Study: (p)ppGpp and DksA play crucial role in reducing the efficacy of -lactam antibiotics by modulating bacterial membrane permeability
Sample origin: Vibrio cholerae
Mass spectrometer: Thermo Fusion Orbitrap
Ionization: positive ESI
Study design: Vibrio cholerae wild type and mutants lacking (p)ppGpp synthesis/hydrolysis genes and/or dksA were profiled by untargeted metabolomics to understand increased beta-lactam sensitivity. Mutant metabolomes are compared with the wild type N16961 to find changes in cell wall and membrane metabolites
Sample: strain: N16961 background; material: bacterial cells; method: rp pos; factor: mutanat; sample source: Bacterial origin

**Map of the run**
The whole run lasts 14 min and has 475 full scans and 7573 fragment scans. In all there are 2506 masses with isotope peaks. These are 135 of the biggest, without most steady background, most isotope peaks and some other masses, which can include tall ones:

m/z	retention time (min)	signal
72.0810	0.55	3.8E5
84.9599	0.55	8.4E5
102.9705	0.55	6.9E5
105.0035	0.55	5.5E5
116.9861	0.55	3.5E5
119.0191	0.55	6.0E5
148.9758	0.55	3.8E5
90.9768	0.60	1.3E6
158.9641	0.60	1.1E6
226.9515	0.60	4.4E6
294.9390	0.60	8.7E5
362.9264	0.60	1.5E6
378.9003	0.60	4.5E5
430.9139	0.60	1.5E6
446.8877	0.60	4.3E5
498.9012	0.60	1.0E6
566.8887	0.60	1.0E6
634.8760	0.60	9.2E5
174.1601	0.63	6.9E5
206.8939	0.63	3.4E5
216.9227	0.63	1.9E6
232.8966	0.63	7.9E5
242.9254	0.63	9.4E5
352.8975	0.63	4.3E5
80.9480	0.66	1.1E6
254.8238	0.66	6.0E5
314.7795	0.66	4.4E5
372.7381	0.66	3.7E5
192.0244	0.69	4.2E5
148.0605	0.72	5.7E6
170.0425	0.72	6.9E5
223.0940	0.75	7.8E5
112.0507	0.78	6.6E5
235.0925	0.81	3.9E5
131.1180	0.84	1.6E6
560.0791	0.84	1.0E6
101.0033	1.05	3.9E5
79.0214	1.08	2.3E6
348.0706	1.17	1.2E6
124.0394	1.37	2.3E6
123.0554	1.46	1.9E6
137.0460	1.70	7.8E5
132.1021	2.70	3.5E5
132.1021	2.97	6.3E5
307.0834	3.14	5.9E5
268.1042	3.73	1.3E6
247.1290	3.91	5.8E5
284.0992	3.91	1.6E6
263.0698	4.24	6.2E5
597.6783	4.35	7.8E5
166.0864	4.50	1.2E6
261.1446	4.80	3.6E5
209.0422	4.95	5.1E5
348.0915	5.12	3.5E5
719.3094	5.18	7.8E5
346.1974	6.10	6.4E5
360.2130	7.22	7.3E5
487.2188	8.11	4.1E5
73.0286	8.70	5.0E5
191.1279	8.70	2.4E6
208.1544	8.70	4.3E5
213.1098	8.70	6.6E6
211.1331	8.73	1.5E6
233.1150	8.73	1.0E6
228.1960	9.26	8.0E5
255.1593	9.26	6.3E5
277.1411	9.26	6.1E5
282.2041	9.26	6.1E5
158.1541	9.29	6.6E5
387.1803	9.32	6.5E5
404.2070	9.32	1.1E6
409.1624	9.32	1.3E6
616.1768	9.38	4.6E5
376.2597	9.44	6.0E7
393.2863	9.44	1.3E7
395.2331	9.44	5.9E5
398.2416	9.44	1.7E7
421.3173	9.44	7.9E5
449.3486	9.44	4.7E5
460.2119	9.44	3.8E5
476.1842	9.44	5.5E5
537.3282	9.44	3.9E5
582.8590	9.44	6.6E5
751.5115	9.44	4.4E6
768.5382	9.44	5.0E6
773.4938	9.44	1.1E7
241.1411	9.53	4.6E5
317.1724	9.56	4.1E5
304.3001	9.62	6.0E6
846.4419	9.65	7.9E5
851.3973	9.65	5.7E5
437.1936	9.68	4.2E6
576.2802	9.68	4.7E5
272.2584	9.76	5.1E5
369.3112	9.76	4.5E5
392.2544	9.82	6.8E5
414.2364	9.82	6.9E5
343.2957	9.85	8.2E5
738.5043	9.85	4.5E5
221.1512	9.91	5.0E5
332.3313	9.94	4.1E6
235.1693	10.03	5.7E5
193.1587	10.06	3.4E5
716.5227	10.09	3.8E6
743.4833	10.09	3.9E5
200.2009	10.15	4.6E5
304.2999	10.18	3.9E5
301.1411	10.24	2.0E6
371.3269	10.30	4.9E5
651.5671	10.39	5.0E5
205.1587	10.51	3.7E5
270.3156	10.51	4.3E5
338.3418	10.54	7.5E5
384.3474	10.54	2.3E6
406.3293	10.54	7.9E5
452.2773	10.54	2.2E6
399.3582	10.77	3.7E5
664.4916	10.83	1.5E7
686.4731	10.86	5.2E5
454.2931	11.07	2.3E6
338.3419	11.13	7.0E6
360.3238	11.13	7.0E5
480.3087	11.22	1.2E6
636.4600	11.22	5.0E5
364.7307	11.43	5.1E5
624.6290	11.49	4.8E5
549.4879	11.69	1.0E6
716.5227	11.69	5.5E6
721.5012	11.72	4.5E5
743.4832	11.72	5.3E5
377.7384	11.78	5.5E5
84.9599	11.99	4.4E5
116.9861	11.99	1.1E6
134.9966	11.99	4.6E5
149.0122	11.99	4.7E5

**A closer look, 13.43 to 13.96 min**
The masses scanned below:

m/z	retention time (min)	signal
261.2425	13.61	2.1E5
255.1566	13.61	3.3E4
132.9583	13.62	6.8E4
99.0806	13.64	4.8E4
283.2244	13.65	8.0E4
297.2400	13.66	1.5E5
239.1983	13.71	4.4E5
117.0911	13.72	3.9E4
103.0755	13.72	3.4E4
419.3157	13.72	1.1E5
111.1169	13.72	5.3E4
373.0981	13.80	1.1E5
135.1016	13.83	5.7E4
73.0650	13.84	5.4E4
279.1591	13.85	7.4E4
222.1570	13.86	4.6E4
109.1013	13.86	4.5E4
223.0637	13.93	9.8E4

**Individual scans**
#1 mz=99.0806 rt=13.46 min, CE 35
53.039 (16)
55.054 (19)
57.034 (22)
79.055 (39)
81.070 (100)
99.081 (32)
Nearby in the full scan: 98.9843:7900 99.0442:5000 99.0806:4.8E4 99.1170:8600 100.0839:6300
Ion C6H11O+, likely [M+H]+ of C6H10O; structure open. Confidence 0.78.
Peak assignments: m/z 53.039 C4H5+ loss of C2H6O; m/z 55.054 C4H7+ loss of C2H4O; m/z 57.034 C3H5O+ loss of C3H6; m/z 81.070 C6H9+ loss of H2O; m/z 99.081 C6H11O+ precursor
Candidates for C6H10O [M+H]+, with the chance of each: Cyclohexanone, O=C1CCCCC1 (13%); 3-methylcyclopentanone, CC1CCC(=O)C1 (8%); 4-hexen-3-one, CC=CC(=O)CC (7%); other (72%)

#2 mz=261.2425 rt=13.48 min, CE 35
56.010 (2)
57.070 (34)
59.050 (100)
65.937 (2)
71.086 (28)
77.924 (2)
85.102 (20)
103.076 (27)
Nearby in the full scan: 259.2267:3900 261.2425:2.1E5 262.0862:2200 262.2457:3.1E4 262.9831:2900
Ion C15H33O3+, likely [M+H]+ of C15H32O3; structure open. Confidence 0.97. Likely class: Organooxygen compounds.
Peak assignments: m/z 57.070 C4H9+; m/z 59.050 C3H7O+; m/z 71.086 C5H11+ loss of C10H22O3; m/z 85.102 C6H13+ loss of C9H20O3; m/z 103.076 C5H11O2+ loss of C10H22O
Candidates for C15H32O3 [M+H]+, with the chance of each: 1-[2-(2-methoxyethoxy)ethoxy]decane, CCCCCCCCCCOCCOCCOC (45%); other (55%)

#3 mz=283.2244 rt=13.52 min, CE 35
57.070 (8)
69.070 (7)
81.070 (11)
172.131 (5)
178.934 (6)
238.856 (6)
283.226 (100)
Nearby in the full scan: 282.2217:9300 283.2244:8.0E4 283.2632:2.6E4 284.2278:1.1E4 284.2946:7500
Ion C15H32NaO3+, likely [M+Na]+ of C15H32O3; structure open. Confidence 0.90. Likely class: Organooxygen compounds. This ion alone may not settle the call.
Peak assignments: m/z 57.070 C4H9+; m/z 69.070 C5H9+; m/z 81.070 C6H9+; m/z 283.226 C15H32NaO3+ precursor

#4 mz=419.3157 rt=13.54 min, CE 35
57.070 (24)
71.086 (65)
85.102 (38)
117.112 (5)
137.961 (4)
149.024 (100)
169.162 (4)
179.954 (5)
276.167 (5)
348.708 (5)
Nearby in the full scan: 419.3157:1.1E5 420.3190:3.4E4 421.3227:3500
Level 4: C26H42O4 | [M+H]+.
Peak assignments: m/z 57.070 C4H9+; m/z 71.086 C5H11+; m/z 85.102 C6H13+; m/z 149.024 C8H5O3+

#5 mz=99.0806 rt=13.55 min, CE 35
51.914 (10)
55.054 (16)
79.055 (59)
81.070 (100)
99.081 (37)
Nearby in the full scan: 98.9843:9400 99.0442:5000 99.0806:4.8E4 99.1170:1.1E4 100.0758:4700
Ion C6H11O+, likely [M+H]+ of C6H10O; structure open. Confidence 0.77.
Peak assignments: m/z 55.054 C4H7+ loss of C2H4O; m/z 81.070 C6H9+ loss of H2O; m/z 99.081 C6H11O+ precursor
Candidates for C6H10O [M+H]+, with the chance of each: Cyclohexanone, O=C1CCCCC1 (12%); 3-methylcyclopentanone, CC1CCC(=O)C1 (8%); 4-hexen-3-one, CC=CC(=O)CC (7%); other (73%)

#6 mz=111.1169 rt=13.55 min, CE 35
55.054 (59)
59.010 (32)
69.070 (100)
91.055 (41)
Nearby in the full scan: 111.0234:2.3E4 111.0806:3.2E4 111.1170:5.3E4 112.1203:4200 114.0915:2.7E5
The ion is C8H15+. Confidence 1.00.
Peak assignments: m/z 55.054 C4H7+ loss of C4H8; m/z 69.070 C5H9+ loss of C3H6

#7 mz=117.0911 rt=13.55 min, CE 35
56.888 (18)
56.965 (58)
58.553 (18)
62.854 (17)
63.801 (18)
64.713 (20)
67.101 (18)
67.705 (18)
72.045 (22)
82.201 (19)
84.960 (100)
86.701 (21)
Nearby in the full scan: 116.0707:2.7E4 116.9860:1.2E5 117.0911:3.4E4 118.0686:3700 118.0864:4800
Ion C6H13O2+, likely [M+H]+ of C6H12O2; structure open. Much of the strong signal is not assigned to this ion. The spectrum may be mixed.

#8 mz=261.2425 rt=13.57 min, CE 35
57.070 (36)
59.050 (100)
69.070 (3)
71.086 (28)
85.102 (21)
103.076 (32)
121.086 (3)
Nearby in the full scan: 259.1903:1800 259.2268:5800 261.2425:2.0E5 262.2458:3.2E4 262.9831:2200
Ion C15H33O3+, likely [M+H]+ of C15H32O3; structure open. Confidence 0.97.
Peak assignments: m/z 57.070 C4H9+; m/z 59.050 C3H7O+; m/z 71.086 C5H11+ loss of C10H22O3; m/z 85.102 C6H13+ loss of C9H20O3; m/z 103.076 C5H11O2+ loss of C10H22O
Candidates for C15H32O3 [M+H]+, with the chance of each: 1-[2-(2-methoxyethoxy)ethoxy]decane, CCCCCCCCCCOCCOCCOC (45%); other (55%)

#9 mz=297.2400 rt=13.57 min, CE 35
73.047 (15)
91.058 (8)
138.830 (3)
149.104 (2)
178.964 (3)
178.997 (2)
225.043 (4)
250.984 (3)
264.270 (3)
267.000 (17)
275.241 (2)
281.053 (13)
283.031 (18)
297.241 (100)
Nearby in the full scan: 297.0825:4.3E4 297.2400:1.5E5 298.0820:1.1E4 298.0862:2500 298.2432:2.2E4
The ion is C16H34NaO3+. This ion alone may not settle the call.

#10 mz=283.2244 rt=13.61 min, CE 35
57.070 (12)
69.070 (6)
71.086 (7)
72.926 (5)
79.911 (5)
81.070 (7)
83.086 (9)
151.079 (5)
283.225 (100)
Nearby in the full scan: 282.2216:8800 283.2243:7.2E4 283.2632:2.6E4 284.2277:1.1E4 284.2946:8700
Ion C15H32NaO3+, likely [M+Na]+ of C15H32O3; structure open. Confidence 0.90. Likely class: Organooxygen compounds. This ion alone may not settle the call.
Peak assignments: m/z 57.070 C4H9+; m/z 69.070 C5H9+; m/z 71.086 C5H11+; m/z 81.070 C6H9+; m/z 83.086 C6H11+; m/z 283.225 C15H32NaO3+ precursor

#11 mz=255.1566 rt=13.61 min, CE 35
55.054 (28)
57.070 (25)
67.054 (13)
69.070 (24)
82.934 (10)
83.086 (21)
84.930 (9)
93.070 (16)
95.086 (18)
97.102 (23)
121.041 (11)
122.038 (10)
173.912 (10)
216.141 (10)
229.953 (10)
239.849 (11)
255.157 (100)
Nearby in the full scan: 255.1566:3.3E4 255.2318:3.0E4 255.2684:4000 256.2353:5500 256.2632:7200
The ion is C12H24NaO4+. This ion alone may not settle the call. Confidence 0.96.
Peak assignments: m/z 55.054 C4H7+; m/z 57.070 C4H9+ loss of C8H15NaO4; m/z 67.054 C5H7+; m/z 69.070 C5H9+ loss of C7H15NaO4; m/z 83.086 C6H11+ loss of C6H13NaO4; m/z 93.070 C7H9+; m/z 95.086 C7H11+; m/z 97.102 C7H13+ loss of C5H11NaO4; m/z 255.157 C12H24NaO4+ precursor

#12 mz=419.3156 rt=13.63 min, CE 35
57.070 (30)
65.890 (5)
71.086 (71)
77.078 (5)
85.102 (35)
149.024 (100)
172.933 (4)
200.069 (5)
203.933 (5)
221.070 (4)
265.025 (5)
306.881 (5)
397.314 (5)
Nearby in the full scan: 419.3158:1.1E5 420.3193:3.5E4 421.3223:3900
Formula candidates: C26H43O4+, score 0.83. The first would be C26H42O4 as [M+H]+. Assuming C26H43O4+: fragment formulas: 149.024 C8H5O3+, 85.102 C6H13+, 71.086 C5H11+, 57.070 C4H9+.

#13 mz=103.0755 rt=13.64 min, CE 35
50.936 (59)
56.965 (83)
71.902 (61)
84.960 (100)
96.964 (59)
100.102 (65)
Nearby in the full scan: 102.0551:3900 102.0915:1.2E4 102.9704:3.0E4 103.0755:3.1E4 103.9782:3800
Ion C5H11O2+, likely [M+H]+ of C5H10O2; structure open. Much of the strong signal is not assigned to this ion.

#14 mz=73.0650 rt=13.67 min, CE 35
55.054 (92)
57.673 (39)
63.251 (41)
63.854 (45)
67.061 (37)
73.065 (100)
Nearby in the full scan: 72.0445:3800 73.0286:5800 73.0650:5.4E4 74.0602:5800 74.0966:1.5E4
Ion formula probably C4H9O+.

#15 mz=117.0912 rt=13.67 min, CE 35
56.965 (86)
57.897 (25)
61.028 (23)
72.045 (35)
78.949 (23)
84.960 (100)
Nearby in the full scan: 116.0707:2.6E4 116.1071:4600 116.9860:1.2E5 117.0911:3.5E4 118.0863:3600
Ion C6H13O2+, likely [M+H]+ of C6H12O2; structure open. Much of the strong signal is not assigned to this ion. The spectrum may be mixed.

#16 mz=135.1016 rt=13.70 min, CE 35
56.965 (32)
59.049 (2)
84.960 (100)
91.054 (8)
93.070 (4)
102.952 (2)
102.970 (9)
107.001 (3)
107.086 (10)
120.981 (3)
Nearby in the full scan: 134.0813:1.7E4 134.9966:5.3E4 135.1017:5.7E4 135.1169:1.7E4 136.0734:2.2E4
Ion formula probably C6H15O3+. Much of the strong signal is not assigned to this ion. The spectrum may be mixed.

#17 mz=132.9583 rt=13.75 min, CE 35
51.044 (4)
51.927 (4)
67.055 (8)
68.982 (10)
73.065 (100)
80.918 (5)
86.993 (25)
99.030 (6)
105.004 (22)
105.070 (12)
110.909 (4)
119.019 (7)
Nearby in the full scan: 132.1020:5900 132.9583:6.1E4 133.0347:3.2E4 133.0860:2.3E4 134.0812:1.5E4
Unknown. The spectrum may be mixed.

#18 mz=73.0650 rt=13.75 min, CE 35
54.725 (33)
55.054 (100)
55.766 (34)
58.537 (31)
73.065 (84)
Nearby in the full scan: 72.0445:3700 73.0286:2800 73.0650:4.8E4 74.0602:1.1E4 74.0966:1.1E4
Ion C4H9O+, likely [M+H]+ of C4H8O; structure open. A better scan would help confirm this. Confidence 0.83.
Peak assignments: m/z 55.054 C4H7+ loss of H2O; m/z 73.065 C4H9O+ precursor
Candidates for C4H8O [M+H]+, with the chance of each: 2-methylpropanal, CC(C)C=O (23%); Butanone, CCC(C)=O (16%); Butanal, CCCC=O (14%); other (47%)

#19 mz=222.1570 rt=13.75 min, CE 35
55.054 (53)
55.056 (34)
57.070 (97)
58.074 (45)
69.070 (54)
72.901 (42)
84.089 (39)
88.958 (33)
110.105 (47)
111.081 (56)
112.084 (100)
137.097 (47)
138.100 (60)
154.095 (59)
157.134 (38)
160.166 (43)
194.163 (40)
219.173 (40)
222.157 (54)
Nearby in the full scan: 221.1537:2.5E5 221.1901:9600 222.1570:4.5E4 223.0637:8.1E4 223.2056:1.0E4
The ion is C14H21O2+. The selected precursor is its M+1 isotope peak.

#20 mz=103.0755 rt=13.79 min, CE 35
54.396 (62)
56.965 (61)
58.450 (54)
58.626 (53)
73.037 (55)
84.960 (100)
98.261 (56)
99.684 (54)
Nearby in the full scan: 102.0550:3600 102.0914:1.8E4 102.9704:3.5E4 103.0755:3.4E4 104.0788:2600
Ion C5H11O2+, likely [M+H]+ of C5H10O2; structure open. Much of the strong signal is not assigned to this ion. The spectrum may be mixed.

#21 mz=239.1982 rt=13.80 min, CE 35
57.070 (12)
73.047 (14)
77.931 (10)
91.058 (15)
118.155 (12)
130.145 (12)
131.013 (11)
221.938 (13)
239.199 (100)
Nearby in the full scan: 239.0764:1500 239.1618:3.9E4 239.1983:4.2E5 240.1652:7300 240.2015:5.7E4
Likely siloxane background ion. A better scan would help confirm this. Confidence 0.93.

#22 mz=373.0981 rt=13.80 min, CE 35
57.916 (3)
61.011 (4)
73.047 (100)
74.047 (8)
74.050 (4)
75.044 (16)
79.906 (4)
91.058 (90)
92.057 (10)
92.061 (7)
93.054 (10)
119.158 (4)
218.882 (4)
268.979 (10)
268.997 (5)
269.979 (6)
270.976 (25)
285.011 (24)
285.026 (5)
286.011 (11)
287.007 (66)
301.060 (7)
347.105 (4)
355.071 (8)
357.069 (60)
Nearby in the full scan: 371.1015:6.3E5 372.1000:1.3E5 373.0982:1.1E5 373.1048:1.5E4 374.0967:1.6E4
Likely siloxane background ion. Confidence 0.95.

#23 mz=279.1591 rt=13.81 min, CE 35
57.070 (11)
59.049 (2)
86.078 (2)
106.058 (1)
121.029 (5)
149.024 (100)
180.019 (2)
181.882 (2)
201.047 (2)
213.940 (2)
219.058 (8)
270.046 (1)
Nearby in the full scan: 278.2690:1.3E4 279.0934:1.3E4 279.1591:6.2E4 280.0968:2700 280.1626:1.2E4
Likely Dibutyl phthalate, CCCCOC(=O)c1ccccc1C(=O)OCCCC or a close isomer (C16H22O4, [M+H]+). Confidence 0.82.
Peak assignments: m/z 57.070 C4H9+; m/z 121.029 C7H5O2+ loss of C9H18O2; m/z 149.024 C8H5O3+ loss of C8H18O

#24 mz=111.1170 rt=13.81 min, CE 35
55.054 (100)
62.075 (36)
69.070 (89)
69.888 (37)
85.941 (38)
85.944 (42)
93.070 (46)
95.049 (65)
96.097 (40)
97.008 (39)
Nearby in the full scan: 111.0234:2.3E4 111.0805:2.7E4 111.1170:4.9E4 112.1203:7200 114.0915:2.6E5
The ion is C8H15+. Much of the strong signal is not assigned to this ion. The spectrum may be mixed.

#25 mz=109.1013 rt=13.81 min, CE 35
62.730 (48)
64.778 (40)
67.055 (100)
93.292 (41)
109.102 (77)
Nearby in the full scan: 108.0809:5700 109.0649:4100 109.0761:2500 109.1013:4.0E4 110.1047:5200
The ion is C8H13+. A better scan would help confirm this.

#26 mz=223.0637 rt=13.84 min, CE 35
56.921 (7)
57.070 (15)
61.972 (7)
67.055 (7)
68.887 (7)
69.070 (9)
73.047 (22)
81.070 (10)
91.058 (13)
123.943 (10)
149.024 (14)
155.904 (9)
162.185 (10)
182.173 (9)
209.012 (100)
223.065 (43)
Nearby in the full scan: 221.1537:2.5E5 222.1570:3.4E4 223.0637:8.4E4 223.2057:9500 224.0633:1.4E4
Low-mass fragments fit 81.070 C6H9+, 69.070 C5H9+, 67.055 C5H7+, 57.070 C4H9+.

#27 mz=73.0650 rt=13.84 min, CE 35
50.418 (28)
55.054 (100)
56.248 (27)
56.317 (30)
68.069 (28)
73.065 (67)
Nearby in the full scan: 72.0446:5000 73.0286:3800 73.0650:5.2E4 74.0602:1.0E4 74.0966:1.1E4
The ion is C4H9O+.

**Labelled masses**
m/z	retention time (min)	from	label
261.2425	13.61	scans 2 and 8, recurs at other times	probably C15H32O3 [M+H]+ (perhaps background, or a peak's tail)
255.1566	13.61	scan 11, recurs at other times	probably C12H24NaO4+ (perhaps background, or a peak's tail)
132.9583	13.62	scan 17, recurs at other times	unlabelled (perhaps background, or a peak's tail)
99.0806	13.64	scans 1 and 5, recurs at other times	probably C6H10O [M+H]+ (perhaps background, or a peak's tail)
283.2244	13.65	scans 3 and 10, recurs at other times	probably C15H32O3 [M+Na]+ (perhaps background, or a peak's tail)
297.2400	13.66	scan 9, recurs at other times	probably C16H34NaO3+ (perhaps background, or a peak's tail)
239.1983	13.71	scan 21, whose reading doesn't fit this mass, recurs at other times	unlabelled (perhaps background, or a peak's tail)
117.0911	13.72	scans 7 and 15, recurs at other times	probably C6H12O2 [M+H]+ (the spectrum may be mixed) (perhaps background, or a peak's tail)
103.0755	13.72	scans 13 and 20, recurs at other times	probably C5H10O2 [M+H]+ (the spectrum may be mixed) (perhaps background, or a peak's tail)
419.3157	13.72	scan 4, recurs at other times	probably C26H42O4 [M+H]+ (perhaps background, or a peak's tail)
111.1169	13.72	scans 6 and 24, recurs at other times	C8H15+ (perhaps background, or a peak's tail)
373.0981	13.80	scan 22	probably a siloxane background ion
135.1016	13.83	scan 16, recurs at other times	tentatively C6H15O3+ (the spectrum may be mixed) (perhaps background, or a peak's tail)
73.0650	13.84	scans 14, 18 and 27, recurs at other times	probably C4H8O [M+H]+ (perhaps background, or a peak's tail)
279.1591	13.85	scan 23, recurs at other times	likely Dibutyl phthalate or an isomer, C16H22O4 [M+H]+, usually a lab contaminant (perhaps background, or a peak's tail)
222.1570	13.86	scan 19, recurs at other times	perhaps an isotope peak of C14H21O2+ (perhaps background, or a peak's tail)
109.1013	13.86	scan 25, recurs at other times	probably C8H13+ (perhaps background, or a peak's tail)
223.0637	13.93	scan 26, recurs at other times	unlabelled (perhaps background, or a peak's tail)